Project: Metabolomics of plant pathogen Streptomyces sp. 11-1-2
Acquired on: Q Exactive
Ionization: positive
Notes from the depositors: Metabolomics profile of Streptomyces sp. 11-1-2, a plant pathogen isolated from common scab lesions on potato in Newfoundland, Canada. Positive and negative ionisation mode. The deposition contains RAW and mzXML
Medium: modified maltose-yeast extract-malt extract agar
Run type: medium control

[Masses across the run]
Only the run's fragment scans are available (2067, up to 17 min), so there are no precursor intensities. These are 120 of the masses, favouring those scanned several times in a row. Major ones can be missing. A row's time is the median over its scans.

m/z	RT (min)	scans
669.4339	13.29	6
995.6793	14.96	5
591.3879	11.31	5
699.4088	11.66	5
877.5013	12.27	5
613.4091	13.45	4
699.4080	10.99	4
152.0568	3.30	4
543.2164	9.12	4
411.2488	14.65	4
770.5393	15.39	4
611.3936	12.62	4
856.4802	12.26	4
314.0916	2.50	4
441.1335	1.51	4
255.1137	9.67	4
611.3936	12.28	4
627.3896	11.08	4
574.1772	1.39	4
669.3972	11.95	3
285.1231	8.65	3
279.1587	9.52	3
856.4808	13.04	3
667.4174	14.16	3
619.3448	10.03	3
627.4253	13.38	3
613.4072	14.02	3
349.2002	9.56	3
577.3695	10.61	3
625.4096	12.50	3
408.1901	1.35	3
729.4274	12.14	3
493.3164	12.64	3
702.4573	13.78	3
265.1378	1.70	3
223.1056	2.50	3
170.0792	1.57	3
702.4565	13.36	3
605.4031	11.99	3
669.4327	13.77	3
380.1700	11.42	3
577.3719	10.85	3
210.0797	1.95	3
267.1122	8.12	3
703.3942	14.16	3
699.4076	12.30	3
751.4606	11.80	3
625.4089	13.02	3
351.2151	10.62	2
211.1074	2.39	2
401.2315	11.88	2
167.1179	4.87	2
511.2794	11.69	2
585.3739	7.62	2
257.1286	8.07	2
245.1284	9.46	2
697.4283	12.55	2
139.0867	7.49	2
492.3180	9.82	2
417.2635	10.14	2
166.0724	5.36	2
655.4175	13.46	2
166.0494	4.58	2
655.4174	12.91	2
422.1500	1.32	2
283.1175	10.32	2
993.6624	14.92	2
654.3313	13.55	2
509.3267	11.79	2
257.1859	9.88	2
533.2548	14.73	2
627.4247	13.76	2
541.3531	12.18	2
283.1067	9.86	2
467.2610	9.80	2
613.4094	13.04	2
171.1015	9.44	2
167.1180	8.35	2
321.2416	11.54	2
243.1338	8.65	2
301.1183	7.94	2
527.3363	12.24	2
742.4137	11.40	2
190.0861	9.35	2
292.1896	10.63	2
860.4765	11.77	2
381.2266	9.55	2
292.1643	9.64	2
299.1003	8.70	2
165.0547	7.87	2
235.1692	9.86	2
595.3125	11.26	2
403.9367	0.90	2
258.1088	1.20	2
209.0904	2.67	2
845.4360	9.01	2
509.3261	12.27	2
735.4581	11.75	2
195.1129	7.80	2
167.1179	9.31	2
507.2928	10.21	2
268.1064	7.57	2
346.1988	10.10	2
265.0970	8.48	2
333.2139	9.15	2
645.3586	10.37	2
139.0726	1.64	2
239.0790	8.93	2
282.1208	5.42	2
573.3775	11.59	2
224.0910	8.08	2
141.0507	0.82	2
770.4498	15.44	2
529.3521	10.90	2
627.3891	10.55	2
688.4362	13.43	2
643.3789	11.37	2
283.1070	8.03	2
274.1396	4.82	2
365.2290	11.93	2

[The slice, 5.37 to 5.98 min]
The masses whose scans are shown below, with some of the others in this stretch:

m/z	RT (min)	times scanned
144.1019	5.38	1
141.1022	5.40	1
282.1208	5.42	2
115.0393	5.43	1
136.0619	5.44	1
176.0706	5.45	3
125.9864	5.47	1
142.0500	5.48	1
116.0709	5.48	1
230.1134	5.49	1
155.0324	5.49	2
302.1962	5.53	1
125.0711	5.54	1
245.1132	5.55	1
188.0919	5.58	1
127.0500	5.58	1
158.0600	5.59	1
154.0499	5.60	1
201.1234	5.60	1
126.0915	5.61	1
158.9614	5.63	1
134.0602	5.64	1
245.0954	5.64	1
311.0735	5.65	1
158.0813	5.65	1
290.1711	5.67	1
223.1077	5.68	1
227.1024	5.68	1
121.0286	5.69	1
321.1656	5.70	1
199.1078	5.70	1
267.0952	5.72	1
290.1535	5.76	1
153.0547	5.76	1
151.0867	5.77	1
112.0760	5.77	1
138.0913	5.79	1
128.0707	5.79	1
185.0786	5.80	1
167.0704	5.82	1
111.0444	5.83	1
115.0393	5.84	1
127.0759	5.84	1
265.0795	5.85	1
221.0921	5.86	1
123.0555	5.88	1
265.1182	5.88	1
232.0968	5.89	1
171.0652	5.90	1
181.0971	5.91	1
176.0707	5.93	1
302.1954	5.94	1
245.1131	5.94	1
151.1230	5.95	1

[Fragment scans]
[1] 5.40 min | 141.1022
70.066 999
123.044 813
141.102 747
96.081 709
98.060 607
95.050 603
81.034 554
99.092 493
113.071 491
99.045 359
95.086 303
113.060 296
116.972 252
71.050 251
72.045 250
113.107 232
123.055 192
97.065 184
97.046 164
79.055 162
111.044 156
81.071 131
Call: Ion C7H13N2O+, likely [M+H]+ of C7H12N2O; structure open.
Peak formulas, by exact mass:
  141.102: C7H13N2O+ precursor
  113.107: C6H13N2+
  113.071: C5H9N2O+
  99.092: C5H11N2+
  98.060: C5H8NO+
  97.065: C6H9O+
  96.081: C6H10N+
  95.050: C6H7O+
  81.071: C6H9+
  81.034: C5H5O+
  79.055: C6H7+
  72.045: C3H6NO+
  71.050: C4H7O+
  70.066: C4H8N+

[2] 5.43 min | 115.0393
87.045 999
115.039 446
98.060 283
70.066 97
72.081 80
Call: Best ion formula, uncertain: C5H7O3+.
Peak formulas, by exact mass:
  115.039: C5H7O3+ precursor
  87.045: C4H7O2+

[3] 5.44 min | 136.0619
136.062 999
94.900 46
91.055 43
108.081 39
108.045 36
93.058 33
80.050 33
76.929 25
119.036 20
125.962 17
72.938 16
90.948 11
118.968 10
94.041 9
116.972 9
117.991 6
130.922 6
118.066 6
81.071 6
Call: Ion formula C5H6N5+; adduct and structure open.

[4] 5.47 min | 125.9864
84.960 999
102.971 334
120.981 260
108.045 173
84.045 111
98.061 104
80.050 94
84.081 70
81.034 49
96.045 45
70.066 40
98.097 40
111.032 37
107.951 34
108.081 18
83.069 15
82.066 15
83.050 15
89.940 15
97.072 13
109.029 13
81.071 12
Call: Likely calcium adduct ion: CaC3H4NO2+.

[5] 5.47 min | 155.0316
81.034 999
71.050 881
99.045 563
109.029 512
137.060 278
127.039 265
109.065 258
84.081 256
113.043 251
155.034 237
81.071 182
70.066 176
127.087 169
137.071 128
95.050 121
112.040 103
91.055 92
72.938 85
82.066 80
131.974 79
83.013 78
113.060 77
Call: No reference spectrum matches. No confident formula. Fragments with one fitting formula: 99.045 C5H7O2+, 83.013 C4H3O2+.

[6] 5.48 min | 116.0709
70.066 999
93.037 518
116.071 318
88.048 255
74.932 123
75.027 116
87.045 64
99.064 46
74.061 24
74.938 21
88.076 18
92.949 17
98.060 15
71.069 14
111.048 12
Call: [M+H]+ of C5H9NO2, probably Proline, O=C(O)C1CCCN1.

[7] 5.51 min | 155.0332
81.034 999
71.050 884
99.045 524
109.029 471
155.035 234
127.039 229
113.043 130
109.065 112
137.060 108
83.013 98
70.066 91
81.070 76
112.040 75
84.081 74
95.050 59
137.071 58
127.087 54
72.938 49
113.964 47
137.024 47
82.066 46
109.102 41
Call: [M+H]+ of C7H6O4; probably patulin, O=C1C=C2C(=CCOC2O)O1 or a near isomer.
Peak formulas, by exact mass:
  155.035: C7H7O4+ precursor
  137.024: C7H5O3+
  127.039: C6H7O3+
  109.029: C6H5O2+
  99.045: C5H7O2+
  83.013: C4H3O2+
  81.034: C5H5O+
  71.050: C4H7O+
Ranked candidates for C7H6O4 [M+H]+:
  patulin, O=C1C=C2C(=CCOC2O)O1 (41%)
  neopatulin, O=C1C=C2COC(O)C=C2O1 (6%)
  something else (53%)

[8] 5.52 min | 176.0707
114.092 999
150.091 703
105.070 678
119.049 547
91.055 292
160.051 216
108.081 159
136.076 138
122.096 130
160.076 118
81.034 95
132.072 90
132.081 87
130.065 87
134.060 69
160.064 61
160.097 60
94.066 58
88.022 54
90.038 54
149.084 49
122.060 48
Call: Best ion formula, uncertain: C10H10NO2+.

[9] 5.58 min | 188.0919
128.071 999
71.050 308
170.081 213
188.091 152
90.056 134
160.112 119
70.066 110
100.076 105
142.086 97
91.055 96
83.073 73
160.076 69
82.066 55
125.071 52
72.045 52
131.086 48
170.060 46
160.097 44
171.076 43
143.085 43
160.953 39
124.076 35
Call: Ion C8H14NO4+, likely [M+H]+ of C8H13NO4; structure open.
Peak formulas, by exact mass:
  188.091: C8H14NO4+ precursor
  170.081: C8H12NO3+
  160.097: C7H14NO3+
  142.086: C7H12NO2+
  128.071: C6H10NO2+
  100.076: C5H10NO+
  91.055: C7H7+
  90.056: C3H8NO2+
  82.066: C5H8N+
  72.045: C3H6NO+
  71.050: C4H7O+
  70.066: C4H8N+

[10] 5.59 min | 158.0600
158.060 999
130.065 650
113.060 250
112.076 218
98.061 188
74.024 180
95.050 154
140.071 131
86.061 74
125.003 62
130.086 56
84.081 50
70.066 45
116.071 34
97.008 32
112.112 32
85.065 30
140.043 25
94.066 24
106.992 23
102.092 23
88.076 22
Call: Best ion formula, uncertain: C10H8NO+.

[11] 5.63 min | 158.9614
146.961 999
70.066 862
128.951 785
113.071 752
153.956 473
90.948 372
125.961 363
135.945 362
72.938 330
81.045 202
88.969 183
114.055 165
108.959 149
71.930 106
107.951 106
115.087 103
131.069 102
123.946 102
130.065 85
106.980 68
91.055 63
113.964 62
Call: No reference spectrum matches. No confident formula. Losses from the precursor: CH2O to 128.951.

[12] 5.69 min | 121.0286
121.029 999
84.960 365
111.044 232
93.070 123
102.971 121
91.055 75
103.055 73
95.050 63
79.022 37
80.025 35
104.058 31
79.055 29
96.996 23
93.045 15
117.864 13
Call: Best ion formula, uncertain: C7H5O2+. Another ion of the same compound would help confirm this.

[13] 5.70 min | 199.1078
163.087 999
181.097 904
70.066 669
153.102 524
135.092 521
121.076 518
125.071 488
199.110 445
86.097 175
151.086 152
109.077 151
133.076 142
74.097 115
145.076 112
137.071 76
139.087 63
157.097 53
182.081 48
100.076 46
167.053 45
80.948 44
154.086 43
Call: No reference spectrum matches. No confident formula. Losses from the precursor: H2O to 181.097, 2 H2O to 163.087, CH2O2 to 153.102, C5H7NO3 to 70.066. Fragments with one fitting formula: 153.102 C8H13N2O+, 139.087 C7H11N2O+, 137.071 C7H9N2O+, 135.092 C8H11N2+, 133.076 C8H9N2+, 125.071 C6H9N2O+, 121.076 C7H9N2+, 109.077 C6H9N2+, 86.097 C5H12N+, 74.097 C4H12N+.

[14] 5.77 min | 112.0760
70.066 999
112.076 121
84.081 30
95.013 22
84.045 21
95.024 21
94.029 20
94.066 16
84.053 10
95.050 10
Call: Ion formula C6H10NO+; adduct and structure open.
Peak formulas, by exact mass:
  112.076: C6H10NO+ precursor
  70.066: C4H8N+

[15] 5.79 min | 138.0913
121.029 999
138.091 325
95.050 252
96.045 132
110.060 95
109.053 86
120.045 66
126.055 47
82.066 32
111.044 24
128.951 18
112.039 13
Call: Ion C8H12NO+, likely [M+H]+ of C8H11NO; structure open.

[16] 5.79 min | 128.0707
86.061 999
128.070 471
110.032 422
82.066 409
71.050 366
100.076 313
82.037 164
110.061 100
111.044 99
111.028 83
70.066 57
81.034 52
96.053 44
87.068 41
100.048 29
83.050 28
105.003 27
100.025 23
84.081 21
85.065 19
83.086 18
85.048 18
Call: Ion formula C6H10NO2+; adduct and structure open.
Peak formulas, by exact mass:
  128.070: C6H10NO2+ precursor
  111.044: C6H7O2+
  110.061: C6H8NO+
  100.076: C5H10NO+
  86.061: C4H8NO+
  82.066: C5H8N+
  81.034: C5H5O+
  71.050: C4H7O+
  70.066: C4H8N+

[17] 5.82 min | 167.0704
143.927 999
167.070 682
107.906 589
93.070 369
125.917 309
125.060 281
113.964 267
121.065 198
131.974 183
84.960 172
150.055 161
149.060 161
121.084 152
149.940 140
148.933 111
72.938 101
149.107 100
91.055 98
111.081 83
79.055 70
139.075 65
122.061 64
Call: Ion C9H11O3+, likely [M+H]+ of C9H10O3; structure open. Much of the strong signal is not assigned to this ion.

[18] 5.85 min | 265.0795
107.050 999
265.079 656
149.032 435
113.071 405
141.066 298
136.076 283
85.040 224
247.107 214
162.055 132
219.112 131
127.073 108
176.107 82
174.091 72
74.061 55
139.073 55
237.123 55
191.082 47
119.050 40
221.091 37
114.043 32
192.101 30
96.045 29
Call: [M+Na]+ of C10H14N2O5; probably Thymidine, Cc1cn(C2CC(O)C(CO)O2)c(=O)[nH]c1=O or a near isomer.
Peak formulas, by exact mass:
  265.079: C10H14N2NaO5+ precursor
  191.082: C10H11N2O2+
  162.055: C9H8NO2+
  149.032: C5H6N2NaO2+
  141.066: C6H9N2O2+
  139.073: C6H12NaO2+
  136.076: C8H10NO+
  113.071: C5H9N2O+
  107.050: C7H7O+
  85.040: C3H5N2O+
  74.061: C3H8NO+
Ranked candidates for C10H14N2O5 [M+Na]+:
  Thymidine, Cc1cn(C2CC(O)C(CO)O2)c(=O)[nH]c1=O (37%)
  Cc1cn(C2OCC(O)C2CO)c(=O)nc1O (3%)
  something else (60%)

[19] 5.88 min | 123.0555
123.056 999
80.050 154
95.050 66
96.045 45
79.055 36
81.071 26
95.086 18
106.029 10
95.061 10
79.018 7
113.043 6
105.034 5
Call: Tentatively Nicotinamide, NC(=O)c1cccnc1 or a related isomer (C6H6N2O, [M+H]+). Likely class: Pyridines and derivatives.
Peak formulas, by exact mass:
  123.056: C6H7N2O+ precursor
  106.029: C6H4NO+
  96.045: C5H6NO+
  95.061: C5H7N2+
  80.050: C5H6N+
  79.018: C5H3O+
Ranked candidates for C6H6N2O [M+H]+:
  Nicotinamide, NC(=O)c1cccnc1 (40%)
  something else (60%)

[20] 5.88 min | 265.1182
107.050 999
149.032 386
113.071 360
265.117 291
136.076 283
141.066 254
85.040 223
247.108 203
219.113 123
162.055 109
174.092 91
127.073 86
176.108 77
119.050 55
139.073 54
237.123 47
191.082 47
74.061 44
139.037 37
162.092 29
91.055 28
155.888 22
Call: Ion C13H17N2O4+, likely [M+H]+ of C13H16N2O4; structure open. Likely class: Carboxylic acids and derivatives.
Peak formulas, by exact mass:
  265.117: C13H17N2O4+ precursor
  247.108: C13H15N2O3+
  237.123: C12H17N2O3+
  219.113: C12H15N2O2+
  191.082: C10H11N2O2+
  176.108: C11H14NO+
  174.092: C11H12NO+
  162.055: C9H8NO2+
  141.066: C6H9N2O2+
  136.076: C8H10NO+
  119.050: C8H7O+
  113.071: C5H9N2O+
  107.050: C7H7O+
  85.040: C3H5N2O+
  74.061: C3H8NO+
Ranked candidates for C13H16N2O4 [M+H]+:
  CC(O)C1NC(=O)C(Cc2ccc(O)cc2)NC1=O (43%)
  something else (57%)

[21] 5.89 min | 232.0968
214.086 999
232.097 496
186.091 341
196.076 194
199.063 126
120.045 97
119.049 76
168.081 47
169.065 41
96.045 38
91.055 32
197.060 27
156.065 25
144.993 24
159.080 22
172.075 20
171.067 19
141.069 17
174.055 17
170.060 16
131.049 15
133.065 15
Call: Ion C13H14NO3+, likely [M+H]+ of C13H13NO3; structure open.
Peak formulas, by exact mass:
  232.097: C13H14NO3+ precursor
  214.086: C13H12NO2+
  199.063: C12H9NO2+•
  196.076: C13H10NO+
  186.091: C12H12NO+
  169.065: C12H9O+
  168.081: C12H10N+
  120.045: C7H6NO+
  119.049: C8H7O+

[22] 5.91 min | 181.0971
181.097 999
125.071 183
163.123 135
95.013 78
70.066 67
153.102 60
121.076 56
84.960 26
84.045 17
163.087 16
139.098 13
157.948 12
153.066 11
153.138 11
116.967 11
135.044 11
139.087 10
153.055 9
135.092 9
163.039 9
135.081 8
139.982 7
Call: Ion formula C9H13N2O2+; adduct and structure open.
Peak formulas, by exact mass:
  181.097: C9H13N2O2+ precursor
  163.087: C9H11N2O+
  153.102: C8H13N2O+
  153.066: C7H9N2O2+
  139.087: C7H11N2O+
  135.092: C8H11N2+
  135.044: C8H7O2+
  125.071: C6H9N2O+
  121.076: C7H9N2+
  95.013: C5H3O2+
  84.045: C4H6NO+
  70.066: C4H8N+

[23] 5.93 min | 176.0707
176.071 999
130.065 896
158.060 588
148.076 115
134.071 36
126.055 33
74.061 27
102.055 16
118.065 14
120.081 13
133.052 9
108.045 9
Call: Ion C10H10NO2+, likely [M+H]+ of C10H9NO2; structure open.
Peak formulas, by exact mass:
  176.071: C10H10NO2+ precursor
  158.060: C10H8NO+
  148.076: C9H10NO+
  130.065: C9H8N+

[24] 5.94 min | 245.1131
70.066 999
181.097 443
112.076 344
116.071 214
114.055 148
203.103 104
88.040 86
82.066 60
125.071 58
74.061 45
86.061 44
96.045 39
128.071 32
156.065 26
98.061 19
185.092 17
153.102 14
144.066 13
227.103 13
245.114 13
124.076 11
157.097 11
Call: Ion C10H17N2O5+, likely [M+H]+ of C10H16N2O5; structure open. Likely class: Carboxylic acids and derivatives.
Peak formulas, by exact mass:
  245.114: C10H17N2O5+ precursor
  203.103: C8H15N2O4+
  181.097: C9H13N2O2+
  125.071: C6H9N2O+
  116.071: C5H10NO2+
  114.055: C5H8NO2+
  112.076: C6H10NO+
  88.040: C3H6NO2+
  86.061: C4H8NO+
  82.066: C5H8N+
  74.061: C3H8NO+
  70.066: C4H8N+
Ranked candidates for C10H16N2O5 [M+H]+:
  CC(=O)N1CCCC1C(=O)NC(CO)C(=O)O (in silico) (9%)
  Prolylglutamic acid, O=C(O)CCC(NC(=O)C1CCCN1)C(=O)O (3%)
  something else (88%)

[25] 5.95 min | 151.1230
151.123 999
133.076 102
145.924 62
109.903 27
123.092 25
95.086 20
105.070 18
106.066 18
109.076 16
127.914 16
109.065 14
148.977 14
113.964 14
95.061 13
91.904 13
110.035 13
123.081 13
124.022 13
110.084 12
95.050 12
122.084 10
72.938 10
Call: Best ion formula, uncertain: C9H15N2+. The call may need more than this one scan.

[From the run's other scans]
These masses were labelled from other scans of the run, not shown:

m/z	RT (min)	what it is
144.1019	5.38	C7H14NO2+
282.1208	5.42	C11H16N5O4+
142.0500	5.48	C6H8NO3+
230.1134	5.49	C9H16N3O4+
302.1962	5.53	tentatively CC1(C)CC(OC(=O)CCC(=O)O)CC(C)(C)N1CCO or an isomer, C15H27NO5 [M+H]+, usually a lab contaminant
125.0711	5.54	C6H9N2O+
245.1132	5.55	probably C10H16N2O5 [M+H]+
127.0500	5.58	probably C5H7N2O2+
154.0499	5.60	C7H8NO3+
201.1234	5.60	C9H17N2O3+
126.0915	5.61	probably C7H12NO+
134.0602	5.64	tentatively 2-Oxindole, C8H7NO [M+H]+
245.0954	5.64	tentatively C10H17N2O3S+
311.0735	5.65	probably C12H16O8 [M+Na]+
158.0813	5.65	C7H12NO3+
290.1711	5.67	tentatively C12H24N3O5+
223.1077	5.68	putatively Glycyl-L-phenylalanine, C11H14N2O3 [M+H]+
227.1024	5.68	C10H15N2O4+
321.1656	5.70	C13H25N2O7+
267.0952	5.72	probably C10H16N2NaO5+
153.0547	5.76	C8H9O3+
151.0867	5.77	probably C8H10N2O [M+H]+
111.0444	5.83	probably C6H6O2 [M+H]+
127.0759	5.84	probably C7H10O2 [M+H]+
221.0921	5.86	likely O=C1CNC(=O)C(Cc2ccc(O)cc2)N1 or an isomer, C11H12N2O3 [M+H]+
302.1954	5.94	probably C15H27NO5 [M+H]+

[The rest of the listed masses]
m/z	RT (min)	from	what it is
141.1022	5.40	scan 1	probably C7H12N2O [M+H]+
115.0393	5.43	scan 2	tentatively C5H7O3+
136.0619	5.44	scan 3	probably C5H6N5+
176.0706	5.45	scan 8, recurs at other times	tentatively C10H10NO2+ (perhaps background, or a peak's tail)
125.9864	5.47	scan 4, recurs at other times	probably a calcium adduct ion (perhaps background, or a peak's tail)
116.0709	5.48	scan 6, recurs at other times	likely Proline, C5H9NO2 [M+H]+ (perhaps background, or a peak's tail)
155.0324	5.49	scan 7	likely patulin or an isomer, C7H6O4 [M+H]+
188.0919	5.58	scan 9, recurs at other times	probably C8H13NO4 [M+H]+ (perhaps background, or a peak's tail)
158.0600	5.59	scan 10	tentatively C10H8NO+
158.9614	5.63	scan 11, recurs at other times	unknown (perhaps background, or a peak's tail)
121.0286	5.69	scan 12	tentatively C7H5O2+
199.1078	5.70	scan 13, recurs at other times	unknown (perhaps background, or a peak's tail)
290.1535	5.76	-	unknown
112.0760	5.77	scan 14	C6H10NO+
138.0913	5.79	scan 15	probably C8H11NO [M+H]+
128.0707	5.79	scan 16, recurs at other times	C6H10NO2+ (perhaps background, or a peak's tail)
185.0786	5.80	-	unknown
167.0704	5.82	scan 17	probably C9H10O3 [M+H]+ (the spectrum may be mixed)
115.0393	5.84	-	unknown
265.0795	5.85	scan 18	likely Thymidine or an isomer, C10H14N2O5 [M+Na]+
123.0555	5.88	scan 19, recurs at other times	tentatively Nicotinamide or an isomer, C6H6N2O [M+H]+ (perhaps background, or a peak's tail)
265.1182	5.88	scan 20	probably C13H16N2O4 [M+H]+
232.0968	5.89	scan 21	probably C13H13NO3 [M+H]+
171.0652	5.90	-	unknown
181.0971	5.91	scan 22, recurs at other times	C9H13N2O2+ (perhaps background, or a peak's tail)
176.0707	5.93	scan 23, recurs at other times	probably C10H9NO2 [M+H]+ (perhaps background, or a peak's tail)
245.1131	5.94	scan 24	probably C10H16N2O5 [M+H]+
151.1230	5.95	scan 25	tentatively C9H15N2+